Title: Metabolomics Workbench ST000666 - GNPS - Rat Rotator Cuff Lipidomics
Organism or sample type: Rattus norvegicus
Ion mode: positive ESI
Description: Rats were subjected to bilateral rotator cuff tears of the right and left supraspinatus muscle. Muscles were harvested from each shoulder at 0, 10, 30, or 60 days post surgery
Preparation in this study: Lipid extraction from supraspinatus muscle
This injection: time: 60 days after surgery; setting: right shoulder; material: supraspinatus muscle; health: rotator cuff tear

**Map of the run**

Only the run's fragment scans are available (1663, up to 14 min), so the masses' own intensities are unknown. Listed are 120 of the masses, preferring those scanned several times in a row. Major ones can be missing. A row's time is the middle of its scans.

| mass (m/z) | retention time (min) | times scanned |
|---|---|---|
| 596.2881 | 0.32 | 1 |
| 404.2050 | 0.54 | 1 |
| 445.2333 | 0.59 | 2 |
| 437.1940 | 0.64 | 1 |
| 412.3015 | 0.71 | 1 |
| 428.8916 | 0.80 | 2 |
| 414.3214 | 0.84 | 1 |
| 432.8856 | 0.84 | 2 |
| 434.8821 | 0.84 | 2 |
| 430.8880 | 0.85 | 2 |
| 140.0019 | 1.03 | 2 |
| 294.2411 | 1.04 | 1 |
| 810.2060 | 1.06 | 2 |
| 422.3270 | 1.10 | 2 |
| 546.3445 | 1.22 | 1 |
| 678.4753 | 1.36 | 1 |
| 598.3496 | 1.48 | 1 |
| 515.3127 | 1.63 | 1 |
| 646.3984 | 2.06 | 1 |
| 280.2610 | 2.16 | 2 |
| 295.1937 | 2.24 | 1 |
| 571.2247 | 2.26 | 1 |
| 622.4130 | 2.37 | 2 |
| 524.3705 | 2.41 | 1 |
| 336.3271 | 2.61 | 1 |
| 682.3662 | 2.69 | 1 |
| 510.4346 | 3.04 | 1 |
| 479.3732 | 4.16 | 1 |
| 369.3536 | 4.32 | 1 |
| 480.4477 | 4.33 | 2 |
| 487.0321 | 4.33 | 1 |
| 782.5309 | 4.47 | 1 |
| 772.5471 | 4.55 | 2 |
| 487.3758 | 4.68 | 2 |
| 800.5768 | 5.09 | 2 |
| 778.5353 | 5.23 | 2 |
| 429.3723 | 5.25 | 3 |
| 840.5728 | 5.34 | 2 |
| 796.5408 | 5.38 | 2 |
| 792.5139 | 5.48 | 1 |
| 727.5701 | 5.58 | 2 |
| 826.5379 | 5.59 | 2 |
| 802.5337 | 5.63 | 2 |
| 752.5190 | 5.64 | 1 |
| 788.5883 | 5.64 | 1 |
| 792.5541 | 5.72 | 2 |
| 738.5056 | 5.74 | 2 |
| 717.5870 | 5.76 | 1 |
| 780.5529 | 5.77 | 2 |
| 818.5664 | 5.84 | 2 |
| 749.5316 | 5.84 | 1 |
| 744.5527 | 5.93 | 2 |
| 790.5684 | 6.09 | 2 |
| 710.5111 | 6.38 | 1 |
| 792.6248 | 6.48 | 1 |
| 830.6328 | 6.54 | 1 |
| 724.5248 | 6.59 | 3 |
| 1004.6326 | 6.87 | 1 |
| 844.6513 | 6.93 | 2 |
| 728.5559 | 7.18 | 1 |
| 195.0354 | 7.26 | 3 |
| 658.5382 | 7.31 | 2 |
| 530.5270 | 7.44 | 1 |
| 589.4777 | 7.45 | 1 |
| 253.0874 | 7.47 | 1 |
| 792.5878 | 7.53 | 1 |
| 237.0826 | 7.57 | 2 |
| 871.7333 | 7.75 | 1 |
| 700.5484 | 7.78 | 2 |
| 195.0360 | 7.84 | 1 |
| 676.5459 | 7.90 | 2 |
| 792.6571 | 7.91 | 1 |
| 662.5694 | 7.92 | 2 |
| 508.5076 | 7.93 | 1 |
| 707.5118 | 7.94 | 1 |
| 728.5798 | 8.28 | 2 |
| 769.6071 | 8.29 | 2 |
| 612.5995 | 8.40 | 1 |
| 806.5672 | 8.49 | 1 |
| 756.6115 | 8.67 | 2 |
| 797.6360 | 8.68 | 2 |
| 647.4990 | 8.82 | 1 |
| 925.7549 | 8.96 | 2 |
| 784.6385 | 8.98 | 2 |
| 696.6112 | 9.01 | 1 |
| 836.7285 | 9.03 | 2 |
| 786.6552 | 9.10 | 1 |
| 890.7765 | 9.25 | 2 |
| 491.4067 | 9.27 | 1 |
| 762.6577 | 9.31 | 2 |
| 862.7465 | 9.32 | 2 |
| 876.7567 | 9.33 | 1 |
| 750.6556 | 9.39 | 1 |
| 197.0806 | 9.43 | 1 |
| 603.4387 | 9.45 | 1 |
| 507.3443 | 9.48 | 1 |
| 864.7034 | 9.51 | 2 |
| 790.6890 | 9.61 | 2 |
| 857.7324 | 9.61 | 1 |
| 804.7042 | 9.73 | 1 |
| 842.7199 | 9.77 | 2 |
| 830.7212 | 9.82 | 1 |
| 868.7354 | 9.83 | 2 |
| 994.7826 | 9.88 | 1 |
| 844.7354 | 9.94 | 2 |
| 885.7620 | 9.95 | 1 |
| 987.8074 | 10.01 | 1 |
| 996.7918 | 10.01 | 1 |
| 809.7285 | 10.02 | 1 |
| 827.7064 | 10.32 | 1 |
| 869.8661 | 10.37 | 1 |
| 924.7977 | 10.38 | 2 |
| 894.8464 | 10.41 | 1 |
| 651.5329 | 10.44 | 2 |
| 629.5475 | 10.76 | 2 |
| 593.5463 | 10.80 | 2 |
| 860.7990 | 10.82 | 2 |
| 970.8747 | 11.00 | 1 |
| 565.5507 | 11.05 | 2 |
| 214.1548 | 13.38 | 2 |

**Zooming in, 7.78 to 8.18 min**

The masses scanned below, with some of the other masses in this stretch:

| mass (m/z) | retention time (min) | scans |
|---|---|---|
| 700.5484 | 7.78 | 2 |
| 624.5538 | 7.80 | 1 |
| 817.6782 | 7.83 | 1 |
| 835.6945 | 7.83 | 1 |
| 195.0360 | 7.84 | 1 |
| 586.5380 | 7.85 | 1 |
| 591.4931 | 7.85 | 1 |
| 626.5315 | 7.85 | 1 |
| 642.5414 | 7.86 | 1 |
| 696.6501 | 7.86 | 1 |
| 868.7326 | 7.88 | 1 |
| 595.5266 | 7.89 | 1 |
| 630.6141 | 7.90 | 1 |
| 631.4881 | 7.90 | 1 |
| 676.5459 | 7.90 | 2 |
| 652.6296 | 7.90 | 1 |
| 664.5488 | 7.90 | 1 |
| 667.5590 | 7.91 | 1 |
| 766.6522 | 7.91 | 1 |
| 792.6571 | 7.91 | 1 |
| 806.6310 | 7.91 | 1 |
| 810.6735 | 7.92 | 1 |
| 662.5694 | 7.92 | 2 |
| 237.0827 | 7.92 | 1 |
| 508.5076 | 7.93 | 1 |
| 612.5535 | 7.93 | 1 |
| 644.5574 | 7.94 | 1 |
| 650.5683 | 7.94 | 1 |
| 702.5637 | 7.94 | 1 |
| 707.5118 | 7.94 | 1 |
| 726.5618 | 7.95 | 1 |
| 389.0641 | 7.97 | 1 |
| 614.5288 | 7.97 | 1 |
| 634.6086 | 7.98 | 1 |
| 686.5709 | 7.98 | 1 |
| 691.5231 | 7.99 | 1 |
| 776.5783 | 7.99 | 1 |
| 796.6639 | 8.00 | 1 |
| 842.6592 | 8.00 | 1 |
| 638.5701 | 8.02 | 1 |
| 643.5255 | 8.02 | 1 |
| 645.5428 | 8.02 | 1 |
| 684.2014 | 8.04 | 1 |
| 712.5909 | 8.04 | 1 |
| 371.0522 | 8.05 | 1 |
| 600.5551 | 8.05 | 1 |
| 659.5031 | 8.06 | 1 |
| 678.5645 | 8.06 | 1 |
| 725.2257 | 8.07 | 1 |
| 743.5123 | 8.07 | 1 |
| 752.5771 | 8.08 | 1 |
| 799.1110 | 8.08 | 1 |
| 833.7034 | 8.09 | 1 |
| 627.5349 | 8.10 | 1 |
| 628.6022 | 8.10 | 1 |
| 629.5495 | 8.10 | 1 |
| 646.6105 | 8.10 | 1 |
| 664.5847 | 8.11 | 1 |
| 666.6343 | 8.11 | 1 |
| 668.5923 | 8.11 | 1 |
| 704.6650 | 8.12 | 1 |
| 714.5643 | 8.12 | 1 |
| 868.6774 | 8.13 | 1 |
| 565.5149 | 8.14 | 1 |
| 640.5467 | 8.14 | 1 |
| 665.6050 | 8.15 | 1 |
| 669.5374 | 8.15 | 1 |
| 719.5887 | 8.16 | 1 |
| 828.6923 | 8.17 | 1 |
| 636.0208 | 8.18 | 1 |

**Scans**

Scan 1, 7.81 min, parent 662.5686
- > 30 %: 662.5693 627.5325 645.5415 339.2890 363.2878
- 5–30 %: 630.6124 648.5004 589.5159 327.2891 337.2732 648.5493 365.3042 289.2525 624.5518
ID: The fragments point to diacylglycerol: DG 18:1_20:3, C41H72O5, [M+NH4]+.
Peak formulas, by exact mass:
- 289.2525 = C20H33O+
- 327.2891 = C20H39O3+
- 337.2732 = C21H37O3+
- 339.2890 = C21H39O3+
- 363.2878 = C23H39O3+
- 365.3042 = C23H41O3+
- 589.5159 = C38H69O4+
- 627.5325 = C41H71O4+
- 645.5415 = C41H73O5+
- 662.5693 = precursor

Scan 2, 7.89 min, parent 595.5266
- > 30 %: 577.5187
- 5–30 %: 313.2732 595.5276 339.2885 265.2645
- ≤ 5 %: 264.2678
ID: Ion formula probably C37H71O5+.
Peak formulas, by exact mass:
- 313.2732 = C19H37O3+
- 339.2885 = C21H39O3+
- 577.5187 = C37H69O4+
- 595.5276 = precursor

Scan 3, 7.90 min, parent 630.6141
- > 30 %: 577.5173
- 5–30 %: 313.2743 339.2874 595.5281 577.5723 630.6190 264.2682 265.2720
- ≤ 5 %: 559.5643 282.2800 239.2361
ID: Ion formula probably C42H80NO2+. This scan alone may not settle the call. Some main peaks are unassigned, so the spectrum may be mixed.

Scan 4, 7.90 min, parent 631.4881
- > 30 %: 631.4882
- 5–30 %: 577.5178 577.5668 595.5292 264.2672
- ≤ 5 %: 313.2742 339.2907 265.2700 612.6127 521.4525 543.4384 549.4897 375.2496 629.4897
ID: The ion is C37H68NaO6+. Another ion of the same compound would help confirm this.

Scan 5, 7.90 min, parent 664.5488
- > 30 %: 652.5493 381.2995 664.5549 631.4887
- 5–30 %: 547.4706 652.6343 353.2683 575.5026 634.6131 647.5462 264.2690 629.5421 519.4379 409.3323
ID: Ion formula probably C40H74NO6+.
Peak formulas, by exact mass:
- 264.2690 = C18H34N+
- 353.2683 = C21H37O4+
- 381.2995 = C23H41O4+
- 409.3323 = C25H45O4+
- 519.4379 = C33H59O4+
- 547.4706 = C35H63O4+
- 575.5026 = C37H67O4+
- 647.5462 = C40H73NO5+•
- 664.5549 = precursor

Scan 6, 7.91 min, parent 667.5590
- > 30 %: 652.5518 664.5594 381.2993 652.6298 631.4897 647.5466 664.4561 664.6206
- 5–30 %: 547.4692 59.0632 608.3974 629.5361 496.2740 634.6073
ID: The ion is C39H75N2O6+. Another ion of the same compound would help confirm this.

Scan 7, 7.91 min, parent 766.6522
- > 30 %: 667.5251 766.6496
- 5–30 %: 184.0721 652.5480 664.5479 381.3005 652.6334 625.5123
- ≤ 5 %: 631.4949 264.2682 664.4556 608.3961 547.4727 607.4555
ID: Ion formula probably C46H88NO7+. This scan alone may not settle the call.

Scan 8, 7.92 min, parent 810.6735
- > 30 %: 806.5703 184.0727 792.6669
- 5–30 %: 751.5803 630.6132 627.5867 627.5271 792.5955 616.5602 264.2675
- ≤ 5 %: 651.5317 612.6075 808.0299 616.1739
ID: Losses from the precursor: H2O to 792.6669, C6H12O6 to 630.6132.

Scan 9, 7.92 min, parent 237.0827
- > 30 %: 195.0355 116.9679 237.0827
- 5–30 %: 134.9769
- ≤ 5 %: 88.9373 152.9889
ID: Likely inorganic or metal-containing ion.

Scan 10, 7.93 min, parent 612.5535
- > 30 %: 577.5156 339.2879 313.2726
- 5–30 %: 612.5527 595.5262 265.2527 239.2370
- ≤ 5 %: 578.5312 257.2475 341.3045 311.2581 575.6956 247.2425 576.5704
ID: The fragments point to diacylglycerol: DG 16:0_18:1, C37H70O5, [M+NH4]+.
Peak formulas, by exact mass:
- 239.2370 = C16H31O+
- 265.2527 = C18H33O+
- 313.2726 = C19H37O3+
- 339.2879 = C21H39O3+
- 577.5156 = C37H69O4+
- 595.5262 = C37H71O5+
- 612.5527 = precursor

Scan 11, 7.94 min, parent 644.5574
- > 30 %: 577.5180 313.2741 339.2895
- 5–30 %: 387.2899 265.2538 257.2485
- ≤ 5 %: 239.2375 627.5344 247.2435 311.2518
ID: Ion formula probably C41H74NO4+.
Peak formulas, by exact mass:
- 239.2375 = C16H31O+
- 257.2485 = C16H33O2+
- 265.2538 = C18H33O+
- 313.2741 = C19H37O3+
- 339.2895 = C21H39O3+
- 387.2899 = C25H39O3+
- 577.5180 = C37H69O4+

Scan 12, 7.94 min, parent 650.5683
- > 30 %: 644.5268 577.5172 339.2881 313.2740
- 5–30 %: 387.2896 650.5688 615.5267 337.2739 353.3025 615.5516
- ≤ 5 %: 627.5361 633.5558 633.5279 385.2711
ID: The ion is C40H76NO5+. Class: Glycerolipids. This scan alone may not settle the call.
Peak formulas, by exact mass:
- 313.2740 = C19H37O3+
- 337.2739 = C21H37O3+
- 339.2881 = C21H39O3+
- 577.5172 = C37H69O4+
- 650.5688 = precursor

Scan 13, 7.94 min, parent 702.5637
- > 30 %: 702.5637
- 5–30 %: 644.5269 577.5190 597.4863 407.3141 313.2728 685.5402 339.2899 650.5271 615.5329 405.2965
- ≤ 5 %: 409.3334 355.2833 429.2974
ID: Ion formula probably C43H76NO6+.
Peak formulas, by exact mass:
- 313.2728 = C19H37O3+
- 339.2899 = C21H39O3+
- 355.2833 = C21H39O4+
- 407.3141 = C25H43O4+
- 409.3334 = C28H43NO+•
- 429.2974 = C27H41O4+
- 577.5190 = C37H69O4+
- 597.4863 = C39H65O4+
- 615.5329 = C40H71O4+
- 644.5269 = C40H70NO5+
- 650.5271 = C43H70O4+•
- 685.5402 = C43H73O6+
- 702.5637 = precursor

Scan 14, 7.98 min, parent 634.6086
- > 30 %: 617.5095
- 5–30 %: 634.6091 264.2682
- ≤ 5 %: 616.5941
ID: Ion formula probably C41H80NO3+. Some main peaks are unassigned, so the spectrum may be mixed.

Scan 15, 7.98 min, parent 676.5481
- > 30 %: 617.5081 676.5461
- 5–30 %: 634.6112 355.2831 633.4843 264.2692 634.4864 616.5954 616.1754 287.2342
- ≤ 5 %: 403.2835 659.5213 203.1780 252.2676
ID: Ion formula probably C41H74NO6+.

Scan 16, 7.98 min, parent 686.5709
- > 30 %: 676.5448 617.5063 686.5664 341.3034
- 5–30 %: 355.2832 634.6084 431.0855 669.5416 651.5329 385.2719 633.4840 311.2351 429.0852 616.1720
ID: Level 3: DG 18:0_22:6 | C43H72O5 | [M+NH4]+.
Peak formulas, by exact mass:
- 311.2351 = C22H31O+
- 341.3034 = C21H41O3+
- 355.2832 = C21H39O4+
- 385.2719 = C25H37O3+
- 651.5329 = C43H71O4+
- 669.5416 = C43H73O5+
- 686.5664 = precursor

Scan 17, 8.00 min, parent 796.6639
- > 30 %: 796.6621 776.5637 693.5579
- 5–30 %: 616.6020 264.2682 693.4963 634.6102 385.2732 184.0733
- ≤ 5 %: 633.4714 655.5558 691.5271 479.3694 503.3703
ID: Ion formula probably C47H90NO8+.

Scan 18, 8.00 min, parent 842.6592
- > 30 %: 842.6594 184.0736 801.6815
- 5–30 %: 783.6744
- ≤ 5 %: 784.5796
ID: Lipid: PC 40:2 (C48H92NO8P, [M+H]+).
Peak formulas, by exact mass:
- 184.0736 = C5H15NO4P+
- 842.6594 = precursor

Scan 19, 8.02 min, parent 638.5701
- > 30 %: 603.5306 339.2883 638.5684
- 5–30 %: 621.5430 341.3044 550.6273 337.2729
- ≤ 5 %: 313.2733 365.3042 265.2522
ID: diacylglycerol; DG 18:1_18:1; C39H72O5; [M+NH4]+. Double-bond positions are not determined.
Peak formulas, by exact mass:
- 313.2733 = C19H37O3+
- 337.2729 = C21H37O3+
- 339.2883 = C21H39O3+
- 341.3044 = C21H41O3+
- 603.5306 = C39H71O4+
- 621.5430 = C39H73O5+
- 638.5684 = precursor

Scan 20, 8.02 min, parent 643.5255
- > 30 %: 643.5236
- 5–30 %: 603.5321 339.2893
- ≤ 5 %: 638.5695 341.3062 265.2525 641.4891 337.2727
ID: Appears at about the same time as scan 19, and the two masses fit one molecule, C39H72O5, as [M+NH4]+ there and [M+Na]+ here. That would make the ion C39H72NaO5+.
Peak formulas, by exact mass:
- 265.2525 = C18H33O+
- 339.2893 = C21H39O3+
- 341.3062 = C21H41O3+
- 643.5236 = precursor

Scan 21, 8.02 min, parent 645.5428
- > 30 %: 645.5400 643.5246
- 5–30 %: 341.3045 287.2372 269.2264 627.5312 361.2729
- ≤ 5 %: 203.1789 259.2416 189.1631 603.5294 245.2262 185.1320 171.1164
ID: Formula candidates: C39H74NaO5+ 0.12.

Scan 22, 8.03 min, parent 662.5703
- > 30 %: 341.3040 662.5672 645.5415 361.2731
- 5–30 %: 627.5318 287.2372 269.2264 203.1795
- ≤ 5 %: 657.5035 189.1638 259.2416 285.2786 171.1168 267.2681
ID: DG 18:0_20:4, C41H72O5, [M+NH4]+; diacylglycerol by its class-specific fragments.
Peak formulas, by exact mass:
- 203.1795 = C15H23+
- 269.2264 = C20H29+
- 287.2372 = C20H31O+
- 341.3040 = C21H41O3+
- 361.2731 = C23H37O3+
- 627.5318 = C41H71O4+
- 645.5415 = C41H73O5+
- 662.5672 = precursor

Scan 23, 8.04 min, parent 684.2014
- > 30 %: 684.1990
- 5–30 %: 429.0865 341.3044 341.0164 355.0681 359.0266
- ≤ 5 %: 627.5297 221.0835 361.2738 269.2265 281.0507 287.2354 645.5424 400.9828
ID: Likely siloxane background ion. This scan alone may not settle the call.

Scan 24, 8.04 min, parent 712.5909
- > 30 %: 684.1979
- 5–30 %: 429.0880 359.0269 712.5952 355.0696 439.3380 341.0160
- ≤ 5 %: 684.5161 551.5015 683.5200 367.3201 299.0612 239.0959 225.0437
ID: Likely siloxane background ion.

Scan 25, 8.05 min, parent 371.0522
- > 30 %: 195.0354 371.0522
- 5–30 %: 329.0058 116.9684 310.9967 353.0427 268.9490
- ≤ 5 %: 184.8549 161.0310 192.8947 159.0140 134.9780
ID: Likely metal adduct ion.

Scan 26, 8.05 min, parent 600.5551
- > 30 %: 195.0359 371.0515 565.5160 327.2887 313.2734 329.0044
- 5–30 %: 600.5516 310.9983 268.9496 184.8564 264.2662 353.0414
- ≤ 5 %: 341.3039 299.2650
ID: The fragments point to diacylglycerol: DG 16:0_17:0, C36H70O5, [M+NH4]+. Branching and the place of the chain on the backbone are not determined.
Peak formulas, by exact mass:
- 313.2734 = C19H37O3+
- 327.2887 = C20H39O3+
- 341.3039 = C21H41O3+
- 565.5160 = C36H69O4+
- 600.5516 = precursor

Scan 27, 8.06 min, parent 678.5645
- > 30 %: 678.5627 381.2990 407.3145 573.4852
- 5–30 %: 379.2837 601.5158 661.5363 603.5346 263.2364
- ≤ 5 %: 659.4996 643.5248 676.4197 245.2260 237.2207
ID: The ion is C41H76NO6+. Class: Glycerolipids.
Peak formulas, by exact mass:
- 263.2364 = C18H31O+
- 379.2837 = C23H39O4+
- 381.2990 = C23H41O4+
- 407.3145 = C25H43O4+
- 573.4852 = C37H65O4+
- 601.5158 = C39H69O4+
- 603.5346 = C39H71O4+
- 661.5363 = C41H73O6+
- 678.5627 = precursor

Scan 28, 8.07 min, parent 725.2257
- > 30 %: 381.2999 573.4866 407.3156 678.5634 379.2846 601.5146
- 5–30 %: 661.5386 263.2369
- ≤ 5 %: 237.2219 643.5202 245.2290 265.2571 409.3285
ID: Ion formula probably C33H41O18+. Some main peaks are unassigned, so the spectrum may be mixed.

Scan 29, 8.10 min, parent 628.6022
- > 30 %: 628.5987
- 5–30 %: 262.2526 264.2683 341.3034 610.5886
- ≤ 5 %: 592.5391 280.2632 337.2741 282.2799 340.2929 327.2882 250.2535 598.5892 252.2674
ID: The ion is C42H78NO2+.
Peak formulas, by exact mass:
- 250.2535 = C17H32N+
- 252.2674 = C17H34N+
- 262.2526 = C18H32N+
- 264.2683 = C18H34N+
- 280.2632 = C18H34NO+
- 282.2799 = C18H36NO+
- 598.5892 = C41H76NO+
- 610.5886 = C42H76NO+
- 628.5987 = precursor

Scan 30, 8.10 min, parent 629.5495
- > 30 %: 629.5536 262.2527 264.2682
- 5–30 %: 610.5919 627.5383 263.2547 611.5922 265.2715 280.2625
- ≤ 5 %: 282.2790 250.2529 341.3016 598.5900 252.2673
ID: Ion formula probably C37H74NO6+. The selected precursor is its M+1 isotope peak.

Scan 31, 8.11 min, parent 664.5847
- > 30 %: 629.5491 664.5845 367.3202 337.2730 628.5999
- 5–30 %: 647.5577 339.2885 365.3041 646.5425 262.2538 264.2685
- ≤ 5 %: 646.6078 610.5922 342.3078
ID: Lipid: DG 38:3 (C41H74O5, [M+NH4]+). Only the total of carbons and double bonds is known.
Peak formulas, by exact mass:
- 262.2538 = C18H32N+
- 264.2685 = C18H34N+
- 337.2730 = C21H37O3+
- 339.2885 = C21H39O3+
- 365.3041 = C23H41O3+
- 367.3202 = C23H43O3+
- 629.5491 = C41H73O4+
- 647.5577 = C41H75O5+
- 664.5845 = precursor

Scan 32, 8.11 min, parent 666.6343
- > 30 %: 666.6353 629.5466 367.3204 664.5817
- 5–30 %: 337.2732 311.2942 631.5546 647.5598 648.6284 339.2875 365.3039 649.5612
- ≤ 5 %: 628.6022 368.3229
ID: Ion formula probably C42H84NO4+.

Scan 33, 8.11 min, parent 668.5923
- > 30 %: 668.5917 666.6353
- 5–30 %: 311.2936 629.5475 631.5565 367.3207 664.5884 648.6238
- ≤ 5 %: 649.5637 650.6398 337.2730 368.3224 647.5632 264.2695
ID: The ion is C42H79NNaO3+. This scan alone may not settle the call.

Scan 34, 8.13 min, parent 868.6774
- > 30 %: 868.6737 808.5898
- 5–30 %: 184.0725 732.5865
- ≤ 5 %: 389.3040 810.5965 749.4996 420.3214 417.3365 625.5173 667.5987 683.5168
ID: Ion formula probably C50H95NO8P+. This scan alone may not settle the call.

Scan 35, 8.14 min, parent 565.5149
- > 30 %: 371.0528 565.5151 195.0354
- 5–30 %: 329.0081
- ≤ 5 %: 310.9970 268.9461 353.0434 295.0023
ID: Ion formula probably C36H69O4+. This scan alone may not settle the call. Some main peaks are unassigned, so the spectrum may be mixed.

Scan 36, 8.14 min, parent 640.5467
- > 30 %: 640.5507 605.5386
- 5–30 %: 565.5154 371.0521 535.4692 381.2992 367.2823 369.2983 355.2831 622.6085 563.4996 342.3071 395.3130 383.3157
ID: Ion formula probably C38H74NO6+.
Peak formulas, by exact mass:
- 355.2831 = C21H39O4+
- 367.2823 = C22H39O4+
- 369.2983 = C22H41O4+
- 381.2992 = C23H41O4+
- 383.3157 = C23H43O4+
- 395.3130 = C24H43O4+
- 535.4692 = C34H63O4+
- 563.4996 = C36H67O4+
- 565.5154 = C36H69O4+
- 605.5386 = C38H71NO4+•
- 640.5507 = precursor

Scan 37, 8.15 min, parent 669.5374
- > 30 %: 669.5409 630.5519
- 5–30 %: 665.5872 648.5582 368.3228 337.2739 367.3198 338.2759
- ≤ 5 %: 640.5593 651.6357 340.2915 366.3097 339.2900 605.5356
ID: Ion formula probably C41H74NaO5+. This scan alone may not settle the call.

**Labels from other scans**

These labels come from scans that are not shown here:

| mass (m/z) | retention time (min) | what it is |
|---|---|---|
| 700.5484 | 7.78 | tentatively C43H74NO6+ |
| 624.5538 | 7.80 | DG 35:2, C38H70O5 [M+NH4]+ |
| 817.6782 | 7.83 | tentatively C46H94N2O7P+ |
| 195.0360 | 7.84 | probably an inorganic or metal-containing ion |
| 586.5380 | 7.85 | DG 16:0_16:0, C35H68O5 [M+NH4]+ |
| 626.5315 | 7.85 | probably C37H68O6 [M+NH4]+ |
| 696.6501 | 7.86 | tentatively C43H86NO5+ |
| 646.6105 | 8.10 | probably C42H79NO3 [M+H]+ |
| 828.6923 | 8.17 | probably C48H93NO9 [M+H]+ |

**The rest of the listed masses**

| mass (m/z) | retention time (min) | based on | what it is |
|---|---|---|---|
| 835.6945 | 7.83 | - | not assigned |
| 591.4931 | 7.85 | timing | probably [M+Na]+ of the molecule that gives 586.5380 (DG 16:0_16:0) |
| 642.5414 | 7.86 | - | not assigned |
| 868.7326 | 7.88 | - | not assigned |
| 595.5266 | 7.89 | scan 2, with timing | probably [M+H]+ of the molecule that gives 612.5535 (DG 16:0_18:1) |
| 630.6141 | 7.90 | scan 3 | tentatively C42H80NO2+ (the spectrum may be mixed) |
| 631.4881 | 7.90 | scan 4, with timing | probably [M+Na]+ of the molecule that gives 626.5315 (C37H68O6) |
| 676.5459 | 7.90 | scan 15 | tentatively C41H74NO6+ |
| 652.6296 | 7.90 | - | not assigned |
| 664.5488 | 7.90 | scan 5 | tentatively C40H74NO6+ |
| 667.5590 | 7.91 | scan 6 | probably C39H75N2O6+ |
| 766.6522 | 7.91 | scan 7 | tentatively C46H88NO7+ |
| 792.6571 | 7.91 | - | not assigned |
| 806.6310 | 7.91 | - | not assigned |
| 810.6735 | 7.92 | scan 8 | not assigned |
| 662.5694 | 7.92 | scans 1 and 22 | DG 18:1_20:3, C41H72O5 [M+NH4]+ |
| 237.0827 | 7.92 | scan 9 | probably an inorganic or metal-containing ion |
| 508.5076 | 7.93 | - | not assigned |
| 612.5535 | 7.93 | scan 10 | DG 16:0_18:1, C37H70O5 [M+NH4]+ |
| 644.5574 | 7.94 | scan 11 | tentatively C41H74NO4+ |
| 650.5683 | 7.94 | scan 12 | probably C40H76NO5+ |
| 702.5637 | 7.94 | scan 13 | tentatively C43H76NO6+ |
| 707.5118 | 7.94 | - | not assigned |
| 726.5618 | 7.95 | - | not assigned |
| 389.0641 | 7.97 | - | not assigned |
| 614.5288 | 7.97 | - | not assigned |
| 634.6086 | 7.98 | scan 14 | tentatively C41H80NO3+ (the spectrum may be mixed) |
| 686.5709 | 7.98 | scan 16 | DG 18:0_22:6, C43H72O5 [M+NH4]+ |
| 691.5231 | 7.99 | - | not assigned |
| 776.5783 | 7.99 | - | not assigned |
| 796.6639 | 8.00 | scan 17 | tentatively C47H90NO8+ |
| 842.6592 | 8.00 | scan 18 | PC 40:2, C48H92NO8P [M+H]+ |
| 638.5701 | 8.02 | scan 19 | DG 18:1_18:1, C39H72O5 [M+NH4]+ |
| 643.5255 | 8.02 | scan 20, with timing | probably [M+Na]+ of the molecule that gives 638.5701 (DG 18:1_18:1) |
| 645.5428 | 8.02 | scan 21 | not assigned |
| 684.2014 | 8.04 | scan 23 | probably a siloxane background ion |
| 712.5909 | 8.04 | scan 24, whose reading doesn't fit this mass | not assigned |
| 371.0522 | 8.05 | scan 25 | probably a metal adduct ion |
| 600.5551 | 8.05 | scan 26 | DG 16:0_17:0, C36H70O5 [M+NH4]+ |
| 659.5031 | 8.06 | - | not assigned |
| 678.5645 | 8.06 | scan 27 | C41H76NO6+ |
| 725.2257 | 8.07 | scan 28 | tentatively C33H41O18+ (the spectrum may be mixed) |
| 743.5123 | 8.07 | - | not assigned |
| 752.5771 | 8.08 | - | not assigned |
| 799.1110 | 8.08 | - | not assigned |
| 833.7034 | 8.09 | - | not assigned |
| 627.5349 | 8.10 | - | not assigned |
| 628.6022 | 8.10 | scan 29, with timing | probably [M+H-H2O]+ of the molecule that gives 646.6105 (C42H79NO3) |
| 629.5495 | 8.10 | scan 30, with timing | probably [M+H-H2O]+ of the molecule that gives 664.5847 (DG 38:3) |
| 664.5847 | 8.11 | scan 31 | DG 38:3, C41H74O5 [M+NH4]+ |
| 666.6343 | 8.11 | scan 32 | tentatively C42H84NO4+ |
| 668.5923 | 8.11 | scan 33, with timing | probably [M+Na]+ of the molecule that gives 646.6105 (C42H79NO3) |
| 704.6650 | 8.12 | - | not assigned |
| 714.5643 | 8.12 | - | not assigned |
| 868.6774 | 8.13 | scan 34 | tentatively C50H95NO8P+ |
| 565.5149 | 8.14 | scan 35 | tentatively C36H69O4+ (the spectrum may be mixed) |
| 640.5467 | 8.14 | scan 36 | tentatively C38H74NO6+ |
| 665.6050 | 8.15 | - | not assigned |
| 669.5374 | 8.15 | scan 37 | tentatively C41H74NaO5+ |
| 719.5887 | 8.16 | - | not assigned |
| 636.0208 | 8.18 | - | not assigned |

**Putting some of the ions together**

- At 7.85 min, 2 masses probably come from one molecule, DG 16:0_16:0 (C35H68O5): 586.5380 [M+NH4]+ and 591.4931 [M+Na]+.
- At 7.85 min, 2 masses probably come from one molecule, C37H68O6: 626.5315 [M+NH4]+ and 631.4881 [M+Na]+.
- At 7.93 min, 2 masses probably come from one molecule, DG 16:0_18:1 (C37H70O5): 612.5535 [M+NH4]+ and 595.5266 [M+H]+.
- At 8.02 min, 2 masses probably come from one molecule, DG 18:1_18:1 (C39H72O5): 638.5701 [M+NH4]+ and 643.5255 [M+Na]+.
- At 8.10 min, 3 masses probably come from one molecule, C42H79NO3: 646.6105 [M+H]+, 668.5923 [M+Na]+ and 628.6022 [M+H-H2O]+.
- At 8.11 min, 2 masses probably come from one molecule, DG 38:3 (C41H74O5): 664.5847 [M+NH4]+ and 629.5495 [M+H-H2O]+.